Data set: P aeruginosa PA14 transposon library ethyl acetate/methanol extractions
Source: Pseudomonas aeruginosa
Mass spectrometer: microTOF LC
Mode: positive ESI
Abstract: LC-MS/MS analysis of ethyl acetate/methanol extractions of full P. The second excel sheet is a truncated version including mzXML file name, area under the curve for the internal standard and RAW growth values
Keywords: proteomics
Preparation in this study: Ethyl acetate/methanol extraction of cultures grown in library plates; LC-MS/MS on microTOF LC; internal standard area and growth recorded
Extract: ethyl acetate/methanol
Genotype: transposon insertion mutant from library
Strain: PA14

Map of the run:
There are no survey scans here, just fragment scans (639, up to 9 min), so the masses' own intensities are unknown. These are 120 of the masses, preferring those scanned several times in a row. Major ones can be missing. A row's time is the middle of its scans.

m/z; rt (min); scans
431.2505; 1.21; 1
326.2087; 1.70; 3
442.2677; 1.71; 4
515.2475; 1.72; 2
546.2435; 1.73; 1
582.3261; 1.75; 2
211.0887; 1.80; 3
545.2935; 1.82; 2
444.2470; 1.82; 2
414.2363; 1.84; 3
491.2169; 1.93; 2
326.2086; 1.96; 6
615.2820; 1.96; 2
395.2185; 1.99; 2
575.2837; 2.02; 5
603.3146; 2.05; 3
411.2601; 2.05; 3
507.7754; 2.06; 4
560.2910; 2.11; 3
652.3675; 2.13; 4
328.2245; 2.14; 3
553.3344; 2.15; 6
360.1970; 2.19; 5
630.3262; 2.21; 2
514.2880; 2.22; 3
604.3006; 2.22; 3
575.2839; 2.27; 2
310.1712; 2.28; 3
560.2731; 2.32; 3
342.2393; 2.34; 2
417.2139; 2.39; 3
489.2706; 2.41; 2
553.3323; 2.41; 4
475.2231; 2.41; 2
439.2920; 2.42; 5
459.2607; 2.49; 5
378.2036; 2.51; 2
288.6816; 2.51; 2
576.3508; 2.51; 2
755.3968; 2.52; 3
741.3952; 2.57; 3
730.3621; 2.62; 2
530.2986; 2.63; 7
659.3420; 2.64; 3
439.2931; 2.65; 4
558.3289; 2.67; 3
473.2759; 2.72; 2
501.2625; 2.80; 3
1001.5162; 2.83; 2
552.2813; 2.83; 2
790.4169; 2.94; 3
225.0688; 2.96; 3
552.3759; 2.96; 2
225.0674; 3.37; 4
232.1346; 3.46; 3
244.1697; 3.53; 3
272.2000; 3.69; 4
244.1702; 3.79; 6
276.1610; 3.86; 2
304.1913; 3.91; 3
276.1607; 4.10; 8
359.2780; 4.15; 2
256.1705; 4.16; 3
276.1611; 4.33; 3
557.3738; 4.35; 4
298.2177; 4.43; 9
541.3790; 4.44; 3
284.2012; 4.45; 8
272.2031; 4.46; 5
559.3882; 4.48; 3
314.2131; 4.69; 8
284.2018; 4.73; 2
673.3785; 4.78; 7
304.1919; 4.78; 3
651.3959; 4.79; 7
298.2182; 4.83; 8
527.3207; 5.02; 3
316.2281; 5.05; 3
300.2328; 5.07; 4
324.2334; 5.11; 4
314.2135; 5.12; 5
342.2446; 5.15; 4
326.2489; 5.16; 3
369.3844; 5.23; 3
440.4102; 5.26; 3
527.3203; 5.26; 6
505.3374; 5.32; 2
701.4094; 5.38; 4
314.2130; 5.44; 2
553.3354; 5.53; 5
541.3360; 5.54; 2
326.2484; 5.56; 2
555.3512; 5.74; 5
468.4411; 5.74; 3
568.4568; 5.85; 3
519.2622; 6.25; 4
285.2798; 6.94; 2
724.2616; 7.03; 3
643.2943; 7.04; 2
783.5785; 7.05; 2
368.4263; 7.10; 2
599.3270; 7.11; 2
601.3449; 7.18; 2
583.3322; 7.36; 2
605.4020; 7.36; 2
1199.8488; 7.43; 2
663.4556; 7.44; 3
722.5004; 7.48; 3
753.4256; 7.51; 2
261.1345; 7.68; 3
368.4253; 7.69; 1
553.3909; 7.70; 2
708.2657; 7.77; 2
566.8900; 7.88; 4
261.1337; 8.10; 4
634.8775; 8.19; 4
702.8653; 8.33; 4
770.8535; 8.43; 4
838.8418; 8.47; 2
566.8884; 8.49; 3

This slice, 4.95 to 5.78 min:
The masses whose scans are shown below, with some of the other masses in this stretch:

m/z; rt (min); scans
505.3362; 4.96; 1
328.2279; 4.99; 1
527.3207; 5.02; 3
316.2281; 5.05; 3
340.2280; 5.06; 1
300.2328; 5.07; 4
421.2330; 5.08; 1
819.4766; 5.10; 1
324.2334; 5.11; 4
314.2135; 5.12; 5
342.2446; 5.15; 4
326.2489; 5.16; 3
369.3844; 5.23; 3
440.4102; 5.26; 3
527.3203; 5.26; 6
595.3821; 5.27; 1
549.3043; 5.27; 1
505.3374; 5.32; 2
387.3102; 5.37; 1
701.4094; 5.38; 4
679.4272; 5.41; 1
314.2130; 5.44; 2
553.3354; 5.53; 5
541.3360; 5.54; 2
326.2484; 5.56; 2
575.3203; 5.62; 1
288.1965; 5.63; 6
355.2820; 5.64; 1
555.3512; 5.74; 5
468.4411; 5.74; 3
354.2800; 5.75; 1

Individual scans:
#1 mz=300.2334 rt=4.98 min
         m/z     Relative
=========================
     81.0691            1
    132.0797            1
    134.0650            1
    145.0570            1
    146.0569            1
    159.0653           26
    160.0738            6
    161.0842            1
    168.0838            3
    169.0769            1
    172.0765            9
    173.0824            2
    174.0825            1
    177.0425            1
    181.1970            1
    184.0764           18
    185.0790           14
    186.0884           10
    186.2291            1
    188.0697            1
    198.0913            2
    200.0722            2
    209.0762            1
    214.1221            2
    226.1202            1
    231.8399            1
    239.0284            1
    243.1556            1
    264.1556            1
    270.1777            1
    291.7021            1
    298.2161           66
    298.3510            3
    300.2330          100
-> Ion formula probably C20H30NO+. A better scan would help confirm this.

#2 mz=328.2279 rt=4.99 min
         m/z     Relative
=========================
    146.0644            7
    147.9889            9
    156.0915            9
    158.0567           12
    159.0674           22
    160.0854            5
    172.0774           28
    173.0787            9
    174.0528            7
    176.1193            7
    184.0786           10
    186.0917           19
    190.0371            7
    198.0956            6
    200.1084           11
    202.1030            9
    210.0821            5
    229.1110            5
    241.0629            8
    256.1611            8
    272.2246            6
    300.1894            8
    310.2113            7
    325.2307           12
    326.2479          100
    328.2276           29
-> C21H30NO2+; most likely C21H29NO2 as [M+H]+. No structure assigned.

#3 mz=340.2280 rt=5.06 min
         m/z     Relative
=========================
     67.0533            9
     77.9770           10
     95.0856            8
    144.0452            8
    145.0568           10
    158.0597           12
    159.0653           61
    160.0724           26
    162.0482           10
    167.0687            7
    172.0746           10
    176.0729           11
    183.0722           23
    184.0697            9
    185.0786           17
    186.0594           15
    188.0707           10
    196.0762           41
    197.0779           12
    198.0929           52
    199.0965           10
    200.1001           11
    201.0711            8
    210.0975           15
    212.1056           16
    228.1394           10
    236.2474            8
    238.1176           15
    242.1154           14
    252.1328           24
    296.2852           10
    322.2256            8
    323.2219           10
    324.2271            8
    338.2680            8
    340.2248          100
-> Ion formula probably C22H30NO2+.

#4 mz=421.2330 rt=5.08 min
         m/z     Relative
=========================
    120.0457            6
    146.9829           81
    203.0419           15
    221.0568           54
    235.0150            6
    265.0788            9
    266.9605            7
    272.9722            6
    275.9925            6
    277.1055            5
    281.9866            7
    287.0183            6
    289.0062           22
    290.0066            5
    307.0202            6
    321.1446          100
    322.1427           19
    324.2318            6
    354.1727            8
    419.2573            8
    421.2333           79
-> Tentatively Tri(butoxyethyl)phosphate, CCCCOCCOP(=O)(OCCOCCCC)OCCOCCCC (C18H39O7P, [M+Na]+).
Peaks:
  m/z 421.2333 C18H39NaO7P+ precursor
  m/z 321.1446 C12H27NaO6P+ loss of C6H12O
  m/z 265.0788 C8H19NaO6P+ loss of C10H20O
Structure candidates for C18H39O7P [M+Na]+, most likely first:
  0.64 Tri(butoxyethyl)phosphate, CCCCOCCOP(=O)(OCCOCCCC)OCCOCCCC
  0.36 something else

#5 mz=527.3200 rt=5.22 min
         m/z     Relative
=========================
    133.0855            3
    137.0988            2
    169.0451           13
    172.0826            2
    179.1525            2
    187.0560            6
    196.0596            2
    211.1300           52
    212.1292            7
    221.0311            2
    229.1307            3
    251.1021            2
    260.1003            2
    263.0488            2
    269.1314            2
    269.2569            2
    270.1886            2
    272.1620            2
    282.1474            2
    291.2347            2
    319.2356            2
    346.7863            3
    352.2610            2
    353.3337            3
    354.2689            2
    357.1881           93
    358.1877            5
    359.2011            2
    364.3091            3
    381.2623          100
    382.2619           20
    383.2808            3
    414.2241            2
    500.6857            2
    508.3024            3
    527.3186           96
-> Likely Rha-C10-C10, CCCCCCCC(CC(=O)O)OC(=O)CC(CCCCCCC)OC1OC(C)C(O)C(O)C1O or a close isomer (C26H48O9, [M+Na]+).
Peaks:
  m/z 527.3186 C26H48NaO9+ precursor
  m/z 211.1300 C10H20NaO3+
  m/z 169.0451 C6H10NaO4+

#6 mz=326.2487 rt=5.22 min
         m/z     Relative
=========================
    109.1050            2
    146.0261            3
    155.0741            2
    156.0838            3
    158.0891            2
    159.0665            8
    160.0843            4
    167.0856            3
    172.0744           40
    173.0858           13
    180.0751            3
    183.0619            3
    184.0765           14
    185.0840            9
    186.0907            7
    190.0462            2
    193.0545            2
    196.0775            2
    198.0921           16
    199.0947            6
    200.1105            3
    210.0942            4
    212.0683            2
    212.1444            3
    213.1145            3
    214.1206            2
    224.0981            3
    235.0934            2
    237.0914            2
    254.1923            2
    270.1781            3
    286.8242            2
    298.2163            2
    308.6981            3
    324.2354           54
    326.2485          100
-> C22H32NO+; most likely C22H31NO as [M+H]+. No structure assigned. Likely class: Quinolines and derivatives.
Peaks:
  m/z 326.2485 C22H32NO+ precursor
  m/z 212.1444 C15H18N+ loss of C7H14O
  m/z 198.0921 C13H12NO+ loss of C9H20
  m/z 186.0907 C12H12NO+ loss of C10H20
  m/z 184.0765 C12H10NO+ loss of C10H22
  m/z 172.0744 C11H10NO+ loss of C11H22
  m/z 167.0856 C13H11+ loss of C9H21NO

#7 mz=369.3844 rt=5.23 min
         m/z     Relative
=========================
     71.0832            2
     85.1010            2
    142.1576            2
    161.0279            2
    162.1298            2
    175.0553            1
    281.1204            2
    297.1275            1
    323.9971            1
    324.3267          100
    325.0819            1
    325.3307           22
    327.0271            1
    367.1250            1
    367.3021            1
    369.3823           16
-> Tentatively Stearamidopropyl dimethylamine, CCCCCCCCCCCCCCCCCC(=O)NCCCN(C)C or a related isomer (C23H48N2O, [M+H]+).
Peaks:
  m/z 369.3823 C23H49N2O+ precursor
  m/z 324.3267 C21H42NO+ loss of C2H7N

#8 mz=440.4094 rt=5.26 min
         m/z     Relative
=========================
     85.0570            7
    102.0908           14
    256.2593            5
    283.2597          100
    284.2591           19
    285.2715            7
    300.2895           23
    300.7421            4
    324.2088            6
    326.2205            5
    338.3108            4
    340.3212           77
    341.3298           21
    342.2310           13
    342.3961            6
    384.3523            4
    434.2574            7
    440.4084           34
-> C27H54NO3+; most likely C27H53NO3 as [M+H]+. No structure assigned.
Peaks:
  m/z 440.4084 C27H54NO3+ precursor
  m/z 340.3212 C21H42NO2+ loss of C6H12O
  m/z 300.2895 C18H38NO2+ loss of C9H16O
  m/z 284.2591 C17H34NO2+ loss of C10H20O
  m/z 283.2597 C18H35O2+ loss of C9H19NO
  m/z 102.0908 C5H12NO+
Structure candidates for C27H53NO3 [M+H]+, most likely first:
  0.20 CCCCCCCCCCCCCCCC(=O)OCCN1C(C)(C)CC(O)CC1(C)C (in silico)
  0.80 something else

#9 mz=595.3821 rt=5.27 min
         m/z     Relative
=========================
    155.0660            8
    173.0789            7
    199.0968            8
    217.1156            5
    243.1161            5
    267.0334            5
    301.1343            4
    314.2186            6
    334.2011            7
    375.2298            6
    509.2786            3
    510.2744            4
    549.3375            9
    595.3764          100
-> Tentatively CCCCCCCCCc1ccc(OCCOCCOCCOCCOCCOCCOCCOCCO)cc1 (C31H56O9, [M+Na]+).
Peaks:
  m/z 595.3764 C31H56NaO9+ precursor
  m/z 549.3375 C29H50NaO8+ loss of C2H6O
  m/z 199.0968 C10H15O4+
  m/z 155.0660 C6H12NaO3+

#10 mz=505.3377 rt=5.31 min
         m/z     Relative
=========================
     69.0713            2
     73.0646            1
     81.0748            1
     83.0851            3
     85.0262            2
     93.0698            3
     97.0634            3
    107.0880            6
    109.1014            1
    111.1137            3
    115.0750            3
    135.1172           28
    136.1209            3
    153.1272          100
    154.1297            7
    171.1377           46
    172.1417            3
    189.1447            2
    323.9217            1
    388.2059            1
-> Comes out with scan 5, and the two masses fit one molecule, C26H48O9, as [M+Na]+ there and [M+H]+ here. Likely Rha-C10-C10, CCCCCCCC(CC(=O)O)OC(=O)CC(CCCCCCC)OC1OC(C)C(O)C(O)C1O or a close isomer (C26H48O9, [M+H]+).
Peaks:
  m/z 171.1377 C10H19O2+
  m/z 153.1272 C10H17O+
  m/z 135.1172 C10H15+

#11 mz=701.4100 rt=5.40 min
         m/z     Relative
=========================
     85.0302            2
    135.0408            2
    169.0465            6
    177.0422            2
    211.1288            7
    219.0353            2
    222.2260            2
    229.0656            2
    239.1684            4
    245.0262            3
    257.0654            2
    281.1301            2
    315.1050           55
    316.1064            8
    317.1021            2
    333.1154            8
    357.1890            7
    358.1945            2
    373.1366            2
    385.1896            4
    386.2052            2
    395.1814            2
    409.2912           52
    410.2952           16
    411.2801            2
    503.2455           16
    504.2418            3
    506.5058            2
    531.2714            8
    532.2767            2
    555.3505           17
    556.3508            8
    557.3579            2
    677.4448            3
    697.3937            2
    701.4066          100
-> Tentatively CCCCCCCCCC(CC(=O)O)OC(=O)CC(CCCCCCC)OC1OC(C)C(O)C(O)C1OC1OC(C)C(O)C(O)C1O or a related isomer (C34H62O13, [M+Na]+).
Peaks:
  m/z 701.4066 C34H62NaO13+ precursor
  m/z 555.3505 C28H52NaO9+ loss of C6H10O4
  m/z 531.2714 C24H44NaO11+ loss of C10H18O2
  m/z 211.1288 C10H20NaO3+
  m/z 169.0465 C6H10NaO4+
  m/z 135.0408 C6H8NaO2+
Structure candidates for C34H62O13 [M+Na]+, most likely first:
  0.38 CCCCCCCCCC(CC(=O)O)OC(=O)CC(CCCCCCC)OC1OC(C)C(O)C(O)C1OC1OC(C)C(O)C(O)C1O
  0.62 something else

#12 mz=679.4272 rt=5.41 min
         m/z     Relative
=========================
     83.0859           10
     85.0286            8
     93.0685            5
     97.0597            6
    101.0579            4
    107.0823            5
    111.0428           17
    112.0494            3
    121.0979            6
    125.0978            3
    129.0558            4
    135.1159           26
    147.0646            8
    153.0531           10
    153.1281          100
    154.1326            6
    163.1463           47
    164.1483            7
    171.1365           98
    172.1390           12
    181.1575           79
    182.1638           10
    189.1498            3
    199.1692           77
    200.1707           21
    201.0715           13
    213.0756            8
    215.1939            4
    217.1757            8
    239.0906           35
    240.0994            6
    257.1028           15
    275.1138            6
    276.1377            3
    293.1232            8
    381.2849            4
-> Comes out with scan 11, and the two masses fit one molecule, C34H62O13, as [M+Na]+ there and [M+H]+ here. Without that clue: Tentatively CCCCCCCCCC(CC(=O)OC(CCCCCCC)CC(=O)O)OC1OC(C)C(O)C(O)C1OC1OC(C)C(O)C(O)C1O or a related isomer (C34H62O13, [M+H]+).
Peaks:
  m/z 381.2849 C19H41O7+
  m/z 293.1232 C12H21O8+
  m/z 275.1138 C12H19O7+
  m/z 257.1028 C12H17O6+
  m/z 239.0906 C12H15O5+
  m/z 213.0756 C10H13O5+
  m/z 201.0715 C16H9+
  m/z 199.1692 C12H23O2+
  m/z 181.1575 C12H21O+
  m/z 171.1365 C10H19O2+
  m/z 163.1463 C12H19+
  m/z 153.1281 C10H17O+
  m/z 153.0531 C8H9O3+
  m/z 147.0646 C6H11O4+
  m/z 135.1159 C10H15+
  m/z 111.0428 C6H7O2+
  m/z 93.0685 C7H9+
  m/z 85.0286 C4H5O2+
  m/z 83.0859 C6H11+
Structure candidates for C34H62O13 [M+H]+, most likely first:
  0.18 CCCCCCCCCC(CC(=O)OC(CCCCCCC)CC(=O)O)OC1OC(C)C(O)C(O)C1OC1OC(C)C(O)C(O)C1O
  0.14 CCCCCCCCCC(CC(=O)O)OC(=O)CC(CCCCCCC)OC1OC(C)C(O)C(O)C1OC1OC(C)C(O)C(O)C1O
  0.68 something else

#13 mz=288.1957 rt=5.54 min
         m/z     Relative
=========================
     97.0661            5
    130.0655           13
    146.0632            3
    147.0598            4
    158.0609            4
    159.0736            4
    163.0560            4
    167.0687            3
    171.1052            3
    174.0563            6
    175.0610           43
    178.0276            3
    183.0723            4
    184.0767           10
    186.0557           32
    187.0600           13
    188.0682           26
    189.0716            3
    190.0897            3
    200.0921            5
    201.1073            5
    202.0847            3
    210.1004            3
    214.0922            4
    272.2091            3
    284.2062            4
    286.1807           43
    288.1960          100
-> Composition C18H26NO2+; not identified further.

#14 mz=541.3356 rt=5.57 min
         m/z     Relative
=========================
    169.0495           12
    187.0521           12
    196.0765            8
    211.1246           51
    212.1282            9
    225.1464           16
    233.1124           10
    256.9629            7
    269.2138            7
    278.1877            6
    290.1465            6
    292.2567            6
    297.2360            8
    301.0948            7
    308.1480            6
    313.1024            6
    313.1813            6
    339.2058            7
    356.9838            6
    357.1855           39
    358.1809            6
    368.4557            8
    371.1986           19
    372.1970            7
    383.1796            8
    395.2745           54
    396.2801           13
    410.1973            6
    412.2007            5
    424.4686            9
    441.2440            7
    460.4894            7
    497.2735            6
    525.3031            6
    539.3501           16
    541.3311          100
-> Composition C27H50NaO9+; not identified further. A better scan would help confirm this.

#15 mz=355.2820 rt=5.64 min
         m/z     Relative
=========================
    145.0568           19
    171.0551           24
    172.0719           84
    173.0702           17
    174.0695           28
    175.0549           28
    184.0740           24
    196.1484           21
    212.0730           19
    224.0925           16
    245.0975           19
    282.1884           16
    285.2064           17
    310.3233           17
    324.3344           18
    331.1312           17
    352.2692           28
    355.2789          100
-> Ion formula probably C24H36NO+. The selected precursor is its M+1 isotope peak.

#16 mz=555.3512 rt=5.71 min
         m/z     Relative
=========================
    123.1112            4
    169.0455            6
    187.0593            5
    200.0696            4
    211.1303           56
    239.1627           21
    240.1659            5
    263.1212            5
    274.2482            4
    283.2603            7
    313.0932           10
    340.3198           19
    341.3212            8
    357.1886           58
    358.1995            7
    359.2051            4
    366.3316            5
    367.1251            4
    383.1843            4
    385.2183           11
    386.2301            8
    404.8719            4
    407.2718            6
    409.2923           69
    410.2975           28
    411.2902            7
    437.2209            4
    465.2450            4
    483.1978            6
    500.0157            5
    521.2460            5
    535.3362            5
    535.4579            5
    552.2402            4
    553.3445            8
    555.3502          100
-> Tentatively CCCCCCCCCC(CC(=O)O)OC(=O)CC(CCCCCCC)OC1OC(C)C(O)C(O)C1O or a related isomer (C28H52O9, [M+Na]+).
Peaks:
  m/z 409.2923 C22H42NaO5+ loss of C6H10O4
  m/z 407.2718 C22H40NaO5+ loss of C6H12O4
  m/z 283.2603 C18H35O2+
  m/z 169.0455 C6H10NaO4+
Structure candidates for C28H52O9 [M+Na]+, most likely first:
  0.40 CCCCCCCCCC(CC(=O)O)OC(=O)CC(CCCCCCC)OC1OC(C)C(O)C(O)C1O
  0.15 CCCCCCCCCC(CC(=O)OC(CCCCCCC)CC(=O)O)OC1OC(C)C(O)C(O)C1O
  0.45 something else

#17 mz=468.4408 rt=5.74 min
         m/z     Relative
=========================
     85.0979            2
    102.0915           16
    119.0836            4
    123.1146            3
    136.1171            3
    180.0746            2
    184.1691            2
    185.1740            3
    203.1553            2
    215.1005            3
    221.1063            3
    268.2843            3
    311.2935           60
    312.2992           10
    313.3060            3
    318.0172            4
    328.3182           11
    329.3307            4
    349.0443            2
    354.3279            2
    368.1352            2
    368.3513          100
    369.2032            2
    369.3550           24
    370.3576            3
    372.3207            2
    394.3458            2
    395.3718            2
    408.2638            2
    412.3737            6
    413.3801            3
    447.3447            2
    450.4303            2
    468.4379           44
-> Tentatively CCCCCCCCCCCCCCCCCC(=O)OCCN1C(C)(C)CC(O)CC1(C)C or a related isomer (C29H57NO3, [M+H]+).
Peaks:
  m/z 468.4379 C29H58NO3+ precursor
  m/z 412.3737 C25H50NO3+ loss of C4H8
  m/z 368.3513 C23H46NO2+ loss of C6H12O
  m/z 328.3182 C20H42NO2+ loss of C9H16O
  m/z 311.2935 C20H39O2+ loss of C9H19NO
  m/z 102.0915 C5H12NO+

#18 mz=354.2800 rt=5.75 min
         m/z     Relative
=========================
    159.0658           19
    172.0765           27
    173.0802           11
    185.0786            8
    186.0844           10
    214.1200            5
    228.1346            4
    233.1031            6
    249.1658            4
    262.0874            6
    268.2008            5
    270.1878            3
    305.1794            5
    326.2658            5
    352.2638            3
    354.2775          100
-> Ion formula probably C24H36NO+. A better scan would help confirm this.

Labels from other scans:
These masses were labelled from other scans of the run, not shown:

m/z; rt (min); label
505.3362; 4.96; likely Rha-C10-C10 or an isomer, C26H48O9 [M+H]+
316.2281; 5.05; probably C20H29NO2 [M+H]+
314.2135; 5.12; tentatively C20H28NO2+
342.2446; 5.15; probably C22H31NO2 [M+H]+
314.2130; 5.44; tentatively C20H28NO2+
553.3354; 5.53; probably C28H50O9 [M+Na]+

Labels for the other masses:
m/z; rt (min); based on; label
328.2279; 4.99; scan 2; probably C21H29NO2 [M+H]+
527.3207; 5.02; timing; probably [M+Na]+ of the molecule that gives 505.3362 (likely Rha-C10-C10 or an isomer)
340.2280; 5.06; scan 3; tentatively C22H30NO2+
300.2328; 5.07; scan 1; tentatively C20H30NO+
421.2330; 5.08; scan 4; tentatively Tri(butoxyethyl)phosphate, C18H39O7P [M+Na]+, usually a lab contaminant
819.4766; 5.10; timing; probably [2M+Na]+ of the molecule that gives 421.2330 (tentatively Tri(butoxyethyl)phosphate), usually a lab contaminant
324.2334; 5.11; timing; probably [M+H-H2O]+ of the molecule that gives 342.2446 (C22H31NO2)
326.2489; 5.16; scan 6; probably C22H31NO [M+H]+
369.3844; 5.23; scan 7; tentatively Stearamidopropyl dimethylamine or an isomer, C23H48N2O [M+H]+, usually a lab contaminant
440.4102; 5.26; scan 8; probably C27H53NO3 [M+H]+
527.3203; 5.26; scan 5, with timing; probably [M+Na]+ of the molecule that gives 505.3374 (likely Rha-C10-C10 or an isomer)
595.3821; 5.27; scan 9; tentatively CCCCCCCCCc1ccc(OCCOCCOCCOCCOCCOCCOCCOCCO)cc1, C31H56O9 [M+Na]+, usually a lab contaminant
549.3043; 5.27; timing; probably [M+2Na-H]+ of the molecule that gives 505.3374 (likely Rha-C10-C10 or an isomer)
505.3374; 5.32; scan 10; likely Rha-C10-C10 or an isomer, C26H48O9 [M+H]+
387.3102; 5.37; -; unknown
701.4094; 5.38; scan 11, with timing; tentatively CCCCCCCCCC(CC(=O)O)OC(=O)CC(CCCCCCC)OC1OC(C)C(O)C(O)C1OC1OC(C)C(O)C(O)C1O or an isomer, C34H62O13 [M+Na]+, though it may just be [M+Na]+ of the molecule that gives 679.4272 (C34H62O13)
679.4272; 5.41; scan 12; tentatively CCCCCCCCCC(CC(=O)OC(CCCCCCC)CC(=O)O)OC1OC(C)C(O)C(O)C1OC1OC(C)C(O)C(O)C1O or an isomer, C34H62O13 [M+H]+
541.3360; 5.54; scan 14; probably C27H50NaO9+
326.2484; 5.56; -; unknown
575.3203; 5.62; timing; probably [M+2Na-H]+ of the molecule that gives 553.3354 (C28H50O9)
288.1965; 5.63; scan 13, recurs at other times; probably C18H26NO2+ (perhaps background, or a peak's tail)
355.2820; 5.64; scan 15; perhaps an isotope peak of C24H36NO+
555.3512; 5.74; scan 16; tentatively CCCCCCCCCC(CC(=O)O)OC(=O)CC(CCCCCCC)OC1OC(C)C(O)C(O)C1O or an isomer, C28H52O9 [M+Na]+
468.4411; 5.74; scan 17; tentatively CCCCCCCCCCCCCCCCCC(=O)OCCN1C(C)(C)CC(O)CC1(C)C or an isomer, C29H57NO3 [M+H]+, usually a lab contaminant
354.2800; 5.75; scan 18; tentatively C24H36NO+

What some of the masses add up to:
- At 4.96 min, 2 masses probably come from one molecule, likely Rha-C10-C10 or an isomer (C26H48O9): 505.3362 [M+H]+ and 527.3207 [M+Na]+.
- At 5.08 min, 2 masses probably come from one molecule, tentatively Tri(butoxyethyl)phosphate (C18H39O7P), usually a lab contaminant: 421.2330 [M+Na]+ and 819.4766 [2M+Na]+.
- At 5.15 min, 2 masses probably come from one molecule, C22H31NO2: 342.2446 [M+H]+ and 324.2334 [M+H-H2O]+.
- At 5.32 min, 3 masses probably come from one molecule, likely Rha-C10-C10 or an isomer (C26H48O9): 505.3374 [M+H]+, 527.3203 [M+Na]+ and 549.3043 [M+2Na-H]+.
- At 5.53 min, 2 masses probably come from one molecule, C28H50O9: 553.3354 [M+Na]+ and 575.3203 [M+2Na-H]+.